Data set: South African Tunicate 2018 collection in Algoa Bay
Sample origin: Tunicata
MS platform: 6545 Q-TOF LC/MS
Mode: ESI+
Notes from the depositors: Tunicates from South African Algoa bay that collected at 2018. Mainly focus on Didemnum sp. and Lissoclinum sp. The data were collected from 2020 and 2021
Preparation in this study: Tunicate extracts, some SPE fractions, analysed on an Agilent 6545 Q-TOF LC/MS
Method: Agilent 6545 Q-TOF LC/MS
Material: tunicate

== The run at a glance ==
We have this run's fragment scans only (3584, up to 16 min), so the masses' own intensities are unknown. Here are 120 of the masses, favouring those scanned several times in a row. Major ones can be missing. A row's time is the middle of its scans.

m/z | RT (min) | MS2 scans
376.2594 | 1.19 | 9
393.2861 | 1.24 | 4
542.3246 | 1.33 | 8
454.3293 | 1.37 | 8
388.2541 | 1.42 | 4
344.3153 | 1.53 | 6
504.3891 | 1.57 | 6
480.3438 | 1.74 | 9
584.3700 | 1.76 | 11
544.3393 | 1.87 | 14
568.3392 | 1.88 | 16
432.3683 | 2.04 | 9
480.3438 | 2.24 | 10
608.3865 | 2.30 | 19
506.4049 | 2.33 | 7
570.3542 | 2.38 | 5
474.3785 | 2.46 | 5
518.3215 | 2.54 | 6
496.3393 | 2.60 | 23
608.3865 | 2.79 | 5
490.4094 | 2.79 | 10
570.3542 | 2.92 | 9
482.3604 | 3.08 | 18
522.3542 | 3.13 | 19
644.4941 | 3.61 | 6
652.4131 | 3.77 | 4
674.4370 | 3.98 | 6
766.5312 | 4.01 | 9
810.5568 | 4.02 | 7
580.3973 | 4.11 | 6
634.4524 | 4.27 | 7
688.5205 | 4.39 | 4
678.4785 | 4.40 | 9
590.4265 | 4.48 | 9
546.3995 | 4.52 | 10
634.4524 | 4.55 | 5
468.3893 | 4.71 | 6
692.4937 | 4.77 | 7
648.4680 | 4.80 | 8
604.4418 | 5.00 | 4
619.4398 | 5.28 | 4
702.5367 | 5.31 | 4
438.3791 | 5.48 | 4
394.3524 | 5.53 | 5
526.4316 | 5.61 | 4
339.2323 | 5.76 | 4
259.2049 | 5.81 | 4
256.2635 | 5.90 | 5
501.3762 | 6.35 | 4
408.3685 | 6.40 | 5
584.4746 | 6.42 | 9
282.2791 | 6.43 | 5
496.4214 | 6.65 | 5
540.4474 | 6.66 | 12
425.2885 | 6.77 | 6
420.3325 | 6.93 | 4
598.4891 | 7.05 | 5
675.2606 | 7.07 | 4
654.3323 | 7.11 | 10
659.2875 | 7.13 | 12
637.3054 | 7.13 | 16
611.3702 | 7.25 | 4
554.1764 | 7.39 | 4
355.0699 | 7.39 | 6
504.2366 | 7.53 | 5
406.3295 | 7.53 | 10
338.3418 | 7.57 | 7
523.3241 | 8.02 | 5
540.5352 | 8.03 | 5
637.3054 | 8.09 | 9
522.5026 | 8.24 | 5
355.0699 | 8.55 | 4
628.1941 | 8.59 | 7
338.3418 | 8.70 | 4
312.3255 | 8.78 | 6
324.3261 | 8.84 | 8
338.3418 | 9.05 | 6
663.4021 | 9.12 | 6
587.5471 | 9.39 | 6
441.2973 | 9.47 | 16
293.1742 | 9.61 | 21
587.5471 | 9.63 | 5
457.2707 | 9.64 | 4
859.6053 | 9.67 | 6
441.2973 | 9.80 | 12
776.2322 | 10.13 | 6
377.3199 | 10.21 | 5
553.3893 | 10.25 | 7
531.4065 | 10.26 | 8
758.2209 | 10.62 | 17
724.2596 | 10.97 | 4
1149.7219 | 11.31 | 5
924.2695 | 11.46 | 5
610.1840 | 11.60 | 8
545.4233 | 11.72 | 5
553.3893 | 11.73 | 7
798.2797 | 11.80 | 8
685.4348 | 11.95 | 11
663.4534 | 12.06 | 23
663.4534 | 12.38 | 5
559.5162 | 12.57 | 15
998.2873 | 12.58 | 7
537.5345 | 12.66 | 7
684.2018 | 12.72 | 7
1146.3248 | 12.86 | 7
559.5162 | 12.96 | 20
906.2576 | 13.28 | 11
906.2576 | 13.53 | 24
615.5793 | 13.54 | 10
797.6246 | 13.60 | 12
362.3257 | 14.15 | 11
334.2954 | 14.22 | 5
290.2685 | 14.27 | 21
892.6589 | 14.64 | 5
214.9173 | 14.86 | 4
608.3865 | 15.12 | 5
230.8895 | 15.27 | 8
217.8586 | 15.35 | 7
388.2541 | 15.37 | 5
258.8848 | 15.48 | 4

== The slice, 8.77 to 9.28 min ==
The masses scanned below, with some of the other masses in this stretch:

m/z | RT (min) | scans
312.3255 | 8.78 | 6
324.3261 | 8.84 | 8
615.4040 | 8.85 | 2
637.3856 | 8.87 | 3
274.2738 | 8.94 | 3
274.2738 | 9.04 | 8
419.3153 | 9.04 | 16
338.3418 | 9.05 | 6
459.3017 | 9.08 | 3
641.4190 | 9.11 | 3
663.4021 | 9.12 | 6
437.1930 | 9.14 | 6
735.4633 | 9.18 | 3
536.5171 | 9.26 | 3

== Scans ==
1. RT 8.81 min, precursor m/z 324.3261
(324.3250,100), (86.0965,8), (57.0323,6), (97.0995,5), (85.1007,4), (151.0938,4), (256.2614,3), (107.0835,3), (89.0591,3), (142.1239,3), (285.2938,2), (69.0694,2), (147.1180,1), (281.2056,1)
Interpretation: Ion formula probably C21H42NO+.

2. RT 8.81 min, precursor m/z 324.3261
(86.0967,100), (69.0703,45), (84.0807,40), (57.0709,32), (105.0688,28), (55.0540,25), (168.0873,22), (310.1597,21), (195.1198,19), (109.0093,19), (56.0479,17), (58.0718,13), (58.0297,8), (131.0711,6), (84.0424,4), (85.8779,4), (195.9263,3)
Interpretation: Ion formula probably C21H42NO+. (p = 0.85).
Fragment ions: 55.0540 = C4H7+; 69.0703 = C5H9+; 84.0807 = C5H10N+; 86.0967 = C5H12N+
Ranked candidates for C21H41NO [M+H]+: 1-piperidin-1-ylhexadecan-1-one, CCCCCCCCCCCCCCCC(=O)N1CCCCC1, p=0.38; none of these, p=0.62

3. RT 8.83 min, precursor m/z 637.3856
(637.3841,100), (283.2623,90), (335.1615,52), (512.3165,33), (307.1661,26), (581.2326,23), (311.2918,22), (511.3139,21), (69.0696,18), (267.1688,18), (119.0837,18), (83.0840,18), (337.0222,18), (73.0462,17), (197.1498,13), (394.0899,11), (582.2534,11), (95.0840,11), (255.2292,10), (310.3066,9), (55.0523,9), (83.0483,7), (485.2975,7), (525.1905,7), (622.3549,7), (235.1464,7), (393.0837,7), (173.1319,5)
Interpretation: Low-mass fragments fit 173.1319 C13H17+, 69.0696 C5H9+. No confident formula. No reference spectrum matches.

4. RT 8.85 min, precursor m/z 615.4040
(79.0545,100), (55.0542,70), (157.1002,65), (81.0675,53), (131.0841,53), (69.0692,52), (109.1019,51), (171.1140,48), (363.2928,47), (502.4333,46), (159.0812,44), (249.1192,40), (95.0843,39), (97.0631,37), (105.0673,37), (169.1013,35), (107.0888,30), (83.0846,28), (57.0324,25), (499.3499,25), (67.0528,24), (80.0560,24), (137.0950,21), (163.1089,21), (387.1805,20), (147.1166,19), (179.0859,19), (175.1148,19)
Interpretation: Ion formula probably C40H55O5+.

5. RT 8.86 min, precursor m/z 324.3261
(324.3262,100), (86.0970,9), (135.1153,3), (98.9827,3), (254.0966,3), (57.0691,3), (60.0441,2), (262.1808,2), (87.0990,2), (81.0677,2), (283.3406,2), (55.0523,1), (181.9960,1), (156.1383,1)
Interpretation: Ion formula probably C21H42NO+.

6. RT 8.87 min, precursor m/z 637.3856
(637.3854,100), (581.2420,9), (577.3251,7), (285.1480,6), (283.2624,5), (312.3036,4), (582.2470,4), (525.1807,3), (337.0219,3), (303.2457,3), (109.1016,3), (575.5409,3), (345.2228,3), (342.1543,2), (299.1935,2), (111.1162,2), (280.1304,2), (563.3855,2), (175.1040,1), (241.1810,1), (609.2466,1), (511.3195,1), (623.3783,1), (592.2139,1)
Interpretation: Losses from the precursor: C2H2O3 to 563.3855. Low-mass fragments fit 111.1162 C8H15+, 109.1016 C8H13+. No confident formula. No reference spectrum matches.

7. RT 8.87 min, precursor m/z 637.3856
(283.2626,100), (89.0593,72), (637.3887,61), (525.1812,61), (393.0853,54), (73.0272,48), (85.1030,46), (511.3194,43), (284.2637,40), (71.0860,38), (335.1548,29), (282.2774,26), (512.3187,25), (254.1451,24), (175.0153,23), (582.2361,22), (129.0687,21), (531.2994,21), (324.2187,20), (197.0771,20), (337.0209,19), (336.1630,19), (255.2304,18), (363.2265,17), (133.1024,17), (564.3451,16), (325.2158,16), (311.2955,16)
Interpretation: Low-mass fragments fit 89.0593 C4H9O2+, 71.0860 C5H11+. No confident formula. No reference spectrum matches.

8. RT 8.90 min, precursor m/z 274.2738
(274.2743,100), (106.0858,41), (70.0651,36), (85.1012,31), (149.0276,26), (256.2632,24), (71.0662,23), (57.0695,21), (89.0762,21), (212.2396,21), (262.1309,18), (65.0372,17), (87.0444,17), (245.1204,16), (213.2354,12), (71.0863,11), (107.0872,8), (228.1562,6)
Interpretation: [M+H]+ of C16H35NO2; a weak lead is Lauryldiethanolamine, CCCCCCCCCCCCN(CCO)CCO or something close to it. (p = 0.61).
Fragment ions: 57.0695 = C4H9+; 70.0651 = C4H8N+; 71.0863 = C5H11+; 85.1012 = C6H13+ (C10H23NO2 lost); 87.0444 = C4H7O2+; 106.0858 = C4H12NO2+ (C12H24 lost); 256.2632 = C16H34NO+ (H2O lost); 274.2743 = C16H36NO2+ precursor
Ranked candidates: Lauryldiethanolamine, CCCCCCCCCCCCN(CCO)CCO as [M+H]+, p=0.44; Palmitic acid, CCCCCCCCCCCCCCCC(=O)O as [M+NH4]+, p=0.09; Methyl pentadecanoate, CCCCCCCCCCCCCCC(=O)OC as [M+NH4]+, p=0.04; none of these, p=0.43

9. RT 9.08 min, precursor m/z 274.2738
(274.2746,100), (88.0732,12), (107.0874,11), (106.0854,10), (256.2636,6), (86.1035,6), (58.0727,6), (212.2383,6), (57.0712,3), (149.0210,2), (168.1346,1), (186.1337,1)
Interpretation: C16H36NO2+; most likely C16H35NO2 as [M+H]+. No structure assigned.

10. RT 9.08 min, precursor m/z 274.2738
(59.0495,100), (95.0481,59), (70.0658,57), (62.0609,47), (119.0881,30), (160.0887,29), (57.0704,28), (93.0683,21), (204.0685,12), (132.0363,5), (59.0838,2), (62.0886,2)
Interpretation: Composition C16H36NO2+; not identified further. (p = 0.95).
Fragment ions: 57.0704 = C4H9+; 59.0495 = C3H7O+; 62.0609 = C2H8NO+; 70.0658 = C4H8N+

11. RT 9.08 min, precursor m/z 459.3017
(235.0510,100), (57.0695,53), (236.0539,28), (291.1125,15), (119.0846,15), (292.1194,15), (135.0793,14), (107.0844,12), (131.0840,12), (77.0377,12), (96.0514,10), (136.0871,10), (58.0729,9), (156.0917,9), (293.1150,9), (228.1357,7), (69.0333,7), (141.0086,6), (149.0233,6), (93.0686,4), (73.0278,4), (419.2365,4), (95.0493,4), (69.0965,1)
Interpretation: Ion formula probably C28H44O3P+. (p = 0.53).
Fragment ions: 57.0695 = C4H9+; 77.0377 = C6H5+; 119.0846 = C9H11+; 235.0510 = C12H12O3P+
Ranked candidates for C28H43O3P [M+H]+: bis(4-tert-butylphenyl) 2-ethylhexyl phosphite, CCCCC(CC)COP(Oc1ccc(C(C)(C)C)cc1)Oc1ccc(C(C)(C)C)cc1, p=0.08; bis(2-tert-butylphenyl) octyl phosphite, CCCCCCCCOP(Oc1ccccc1C(C)(C)C)Oc1ccccc1C(C)(C)C, p=0.05; bis(4-tert-butylphenyl) octyl phosphite, CCCCCCCCOP(Oc1ccc(C(C)(C)C)cc1)Oc1ccc(C(C)(C)C)cc1, p=0.03; (4-tert-butylphenyl) dodecyl phenyl phosphite, CCCCCCCCCCCCOP(Oc1ccccc1)Oc1ccc(C(C)(C)C)cc1, p=0.03; none of these, p=0.81

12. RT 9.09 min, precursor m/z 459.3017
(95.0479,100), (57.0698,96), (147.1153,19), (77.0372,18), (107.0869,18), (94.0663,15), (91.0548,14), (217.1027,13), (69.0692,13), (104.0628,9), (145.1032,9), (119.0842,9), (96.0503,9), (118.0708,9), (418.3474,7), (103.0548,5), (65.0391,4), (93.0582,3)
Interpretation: Ion formula probably C28H44O3P+. A better scan would help confirm this.

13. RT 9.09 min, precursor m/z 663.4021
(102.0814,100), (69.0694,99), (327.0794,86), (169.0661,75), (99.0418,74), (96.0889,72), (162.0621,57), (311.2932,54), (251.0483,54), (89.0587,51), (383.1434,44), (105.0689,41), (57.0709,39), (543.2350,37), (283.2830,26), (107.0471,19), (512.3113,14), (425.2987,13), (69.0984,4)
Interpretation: Low-mass fragments fit 105.0689 C8H9+, 89.0587 C4H9O2+, 69.0694 C5H9+. No confident formula. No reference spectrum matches.

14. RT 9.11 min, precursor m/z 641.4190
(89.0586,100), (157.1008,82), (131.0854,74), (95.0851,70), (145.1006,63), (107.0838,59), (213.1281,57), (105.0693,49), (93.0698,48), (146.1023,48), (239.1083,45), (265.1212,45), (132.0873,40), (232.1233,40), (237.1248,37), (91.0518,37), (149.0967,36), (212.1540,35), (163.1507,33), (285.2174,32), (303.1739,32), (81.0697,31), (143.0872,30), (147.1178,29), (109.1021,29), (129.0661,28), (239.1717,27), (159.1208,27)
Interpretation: Low-mass fragments fit 157.1008 C12H13+, 149.0967 C10H13O+, 145.1006 C11H13+, 131.0854 C10H11+, 105.0693 C8H9+, 95.0851 C7H11+, 93.0698 C7H9+, 81.0697 C6H9+. No confident formula. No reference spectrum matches.

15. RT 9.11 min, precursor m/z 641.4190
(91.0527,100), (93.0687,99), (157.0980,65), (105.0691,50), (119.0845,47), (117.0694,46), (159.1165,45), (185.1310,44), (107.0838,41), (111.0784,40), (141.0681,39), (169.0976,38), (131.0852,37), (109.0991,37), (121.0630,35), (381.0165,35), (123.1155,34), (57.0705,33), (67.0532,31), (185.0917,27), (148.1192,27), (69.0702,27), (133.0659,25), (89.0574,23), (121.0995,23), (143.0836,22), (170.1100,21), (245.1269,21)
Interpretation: Low-mass fragments fit 159.1165 C12H15+, 131.0852 C10H11+, 117.0694 C9H9+, 105.0691 C8H9+, 69.0702 C5H9+, 57.0705 C4H9+. No confident formula. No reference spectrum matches.

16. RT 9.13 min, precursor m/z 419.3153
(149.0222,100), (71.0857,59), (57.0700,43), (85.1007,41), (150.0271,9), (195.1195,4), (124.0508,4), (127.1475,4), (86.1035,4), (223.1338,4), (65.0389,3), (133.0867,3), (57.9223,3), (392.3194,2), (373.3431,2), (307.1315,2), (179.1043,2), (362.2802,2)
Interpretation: Low-mass fragments fit 85.1007 C6H13+, 71.0857 C5H11+, 57.0700 C4H9+. No confident formula. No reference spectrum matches.

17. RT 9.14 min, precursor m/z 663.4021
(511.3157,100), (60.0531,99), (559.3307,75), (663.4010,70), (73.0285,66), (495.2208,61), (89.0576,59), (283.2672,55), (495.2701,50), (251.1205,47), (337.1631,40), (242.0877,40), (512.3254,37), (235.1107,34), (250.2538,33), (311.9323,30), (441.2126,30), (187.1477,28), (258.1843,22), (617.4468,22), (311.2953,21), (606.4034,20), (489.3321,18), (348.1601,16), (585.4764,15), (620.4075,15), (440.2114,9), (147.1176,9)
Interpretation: Low-mass fragments fit 147.1176 C11H15+, 73.0285 C3H5O2+. No confident formula. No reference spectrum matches.

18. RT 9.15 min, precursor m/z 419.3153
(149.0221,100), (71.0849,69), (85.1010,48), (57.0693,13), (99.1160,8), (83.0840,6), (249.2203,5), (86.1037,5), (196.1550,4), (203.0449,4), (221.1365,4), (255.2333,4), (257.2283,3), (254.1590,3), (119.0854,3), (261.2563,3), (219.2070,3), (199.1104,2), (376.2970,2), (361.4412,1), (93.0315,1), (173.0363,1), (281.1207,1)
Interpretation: C26H43O4+; most likely C26H42O4 as [M+H]+. No structure assigned. A better scan would help confirm this. (p = 0.80).
Fragment ions: 57.0693 = C4H9+; 71.0849 = C5H11+; 85.1010 = C6H13+; 99.1160 = C7H15+; 249.2203 = C17H29O+ (C9H14O3 lost)
Ranked candidates for C26H42O4 [M+H]+: Diisononyl phthalate, CC(C)CCCCCCOC(=O)c1ccccc1C(=O)OCCCCCCC(C)C, p=0.10; Octyl decyl phthalate, CCCCCCCCCCOC(=O)c1ccccc1C(=O)OCCCCCCCC, p=0.04; none of these, p=0.86

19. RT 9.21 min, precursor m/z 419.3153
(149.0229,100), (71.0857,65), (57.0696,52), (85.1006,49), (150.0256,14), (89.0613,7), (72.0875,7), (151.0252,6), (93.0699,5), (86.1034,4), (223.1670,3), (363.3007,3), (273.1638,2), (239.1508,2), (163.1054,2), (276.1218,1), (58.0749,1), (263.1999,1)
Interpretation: Tentative formulas, best first: C26H43O4+, score 0.82. The first would be C26H42O4 as [M+H]+. Under C26H43O4+: assigned ions: 149.0229 C8H5O3+, 93.0699 C7H9+, 85.1006 C6H13+, 71.0857 C5H11+, 57.0696 C4H9+. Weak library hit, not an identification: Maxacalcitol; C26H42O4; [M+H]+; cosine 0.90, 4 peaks.

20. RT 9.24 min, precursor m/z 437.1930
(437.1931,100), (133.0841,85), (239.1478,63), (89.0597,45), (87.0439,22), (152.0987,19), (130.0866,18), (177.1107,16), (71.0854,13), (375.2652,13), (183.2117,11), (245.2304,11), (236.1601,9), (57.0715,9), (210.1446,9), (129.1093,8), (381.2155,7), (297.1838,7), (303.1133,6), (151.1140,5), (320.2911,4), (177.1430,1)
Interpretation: Ion formula probably C24H30NaO6+. A better scan would help confirm this.

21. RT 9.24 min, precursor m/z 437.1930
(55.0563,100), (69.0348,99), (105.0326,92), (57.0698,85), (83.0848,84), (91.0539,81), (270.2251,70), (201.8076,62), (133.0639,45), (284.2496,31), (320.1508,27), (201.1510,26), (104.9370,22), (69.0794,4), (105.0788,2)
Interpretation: Ion formula probably C24H30NaO6+. A better scan would help confirm this.

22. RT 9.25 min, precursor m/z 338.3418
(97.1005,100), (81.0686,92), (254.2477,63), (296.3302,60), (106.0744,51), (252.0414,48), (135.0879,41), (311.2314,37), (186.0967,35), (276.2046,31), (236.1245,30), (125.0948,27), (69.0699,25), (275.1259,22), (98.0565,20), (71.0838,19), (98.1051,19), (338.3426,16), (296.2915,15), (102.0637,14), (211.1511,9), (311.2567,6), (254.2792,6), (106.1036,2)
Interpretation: Ion formula probably C22H44NO+. Much of the strong signal is not assigned to this ion.

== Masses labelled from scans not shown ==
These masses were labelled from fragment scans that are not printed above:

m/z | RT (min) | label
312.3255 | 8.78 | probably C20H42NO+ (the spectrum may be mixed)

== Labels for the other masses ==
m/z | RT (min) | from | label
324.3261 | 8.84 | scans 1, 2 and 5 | tentatively C21H42NO+
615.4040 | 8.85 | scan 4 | tentatively C40H55O5+
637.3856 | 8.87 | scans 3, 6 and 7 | unlabelled
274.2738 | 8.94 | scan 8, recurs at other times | tentatively Lauryldiethanolamine or an isomer, C16H35NO2 [M+H]+, usually a lab contaminant (perhaps background, or a peak's tail)
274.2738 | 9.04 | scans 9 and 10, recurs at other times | probably C16H35NO2 [M+H]+ (perhaps background, or a peak's tail)
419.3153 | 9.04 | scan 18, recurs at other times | probably C26H42O4 [M+H]+ (perhaps background, or a peak's tail)
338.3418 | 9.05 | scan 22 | tentatively C22H44NO+ (the spectrum may be mixed)
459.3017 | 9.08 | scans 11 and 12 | tentatively C28H44O3P+
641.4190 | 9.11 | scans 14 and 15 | unlabelled
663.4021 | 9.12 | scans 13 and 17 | unlabelled
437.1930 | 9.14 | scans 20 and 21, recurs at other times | tentatively C24H30NaO6+ (perhaps background, or a peak's tail)
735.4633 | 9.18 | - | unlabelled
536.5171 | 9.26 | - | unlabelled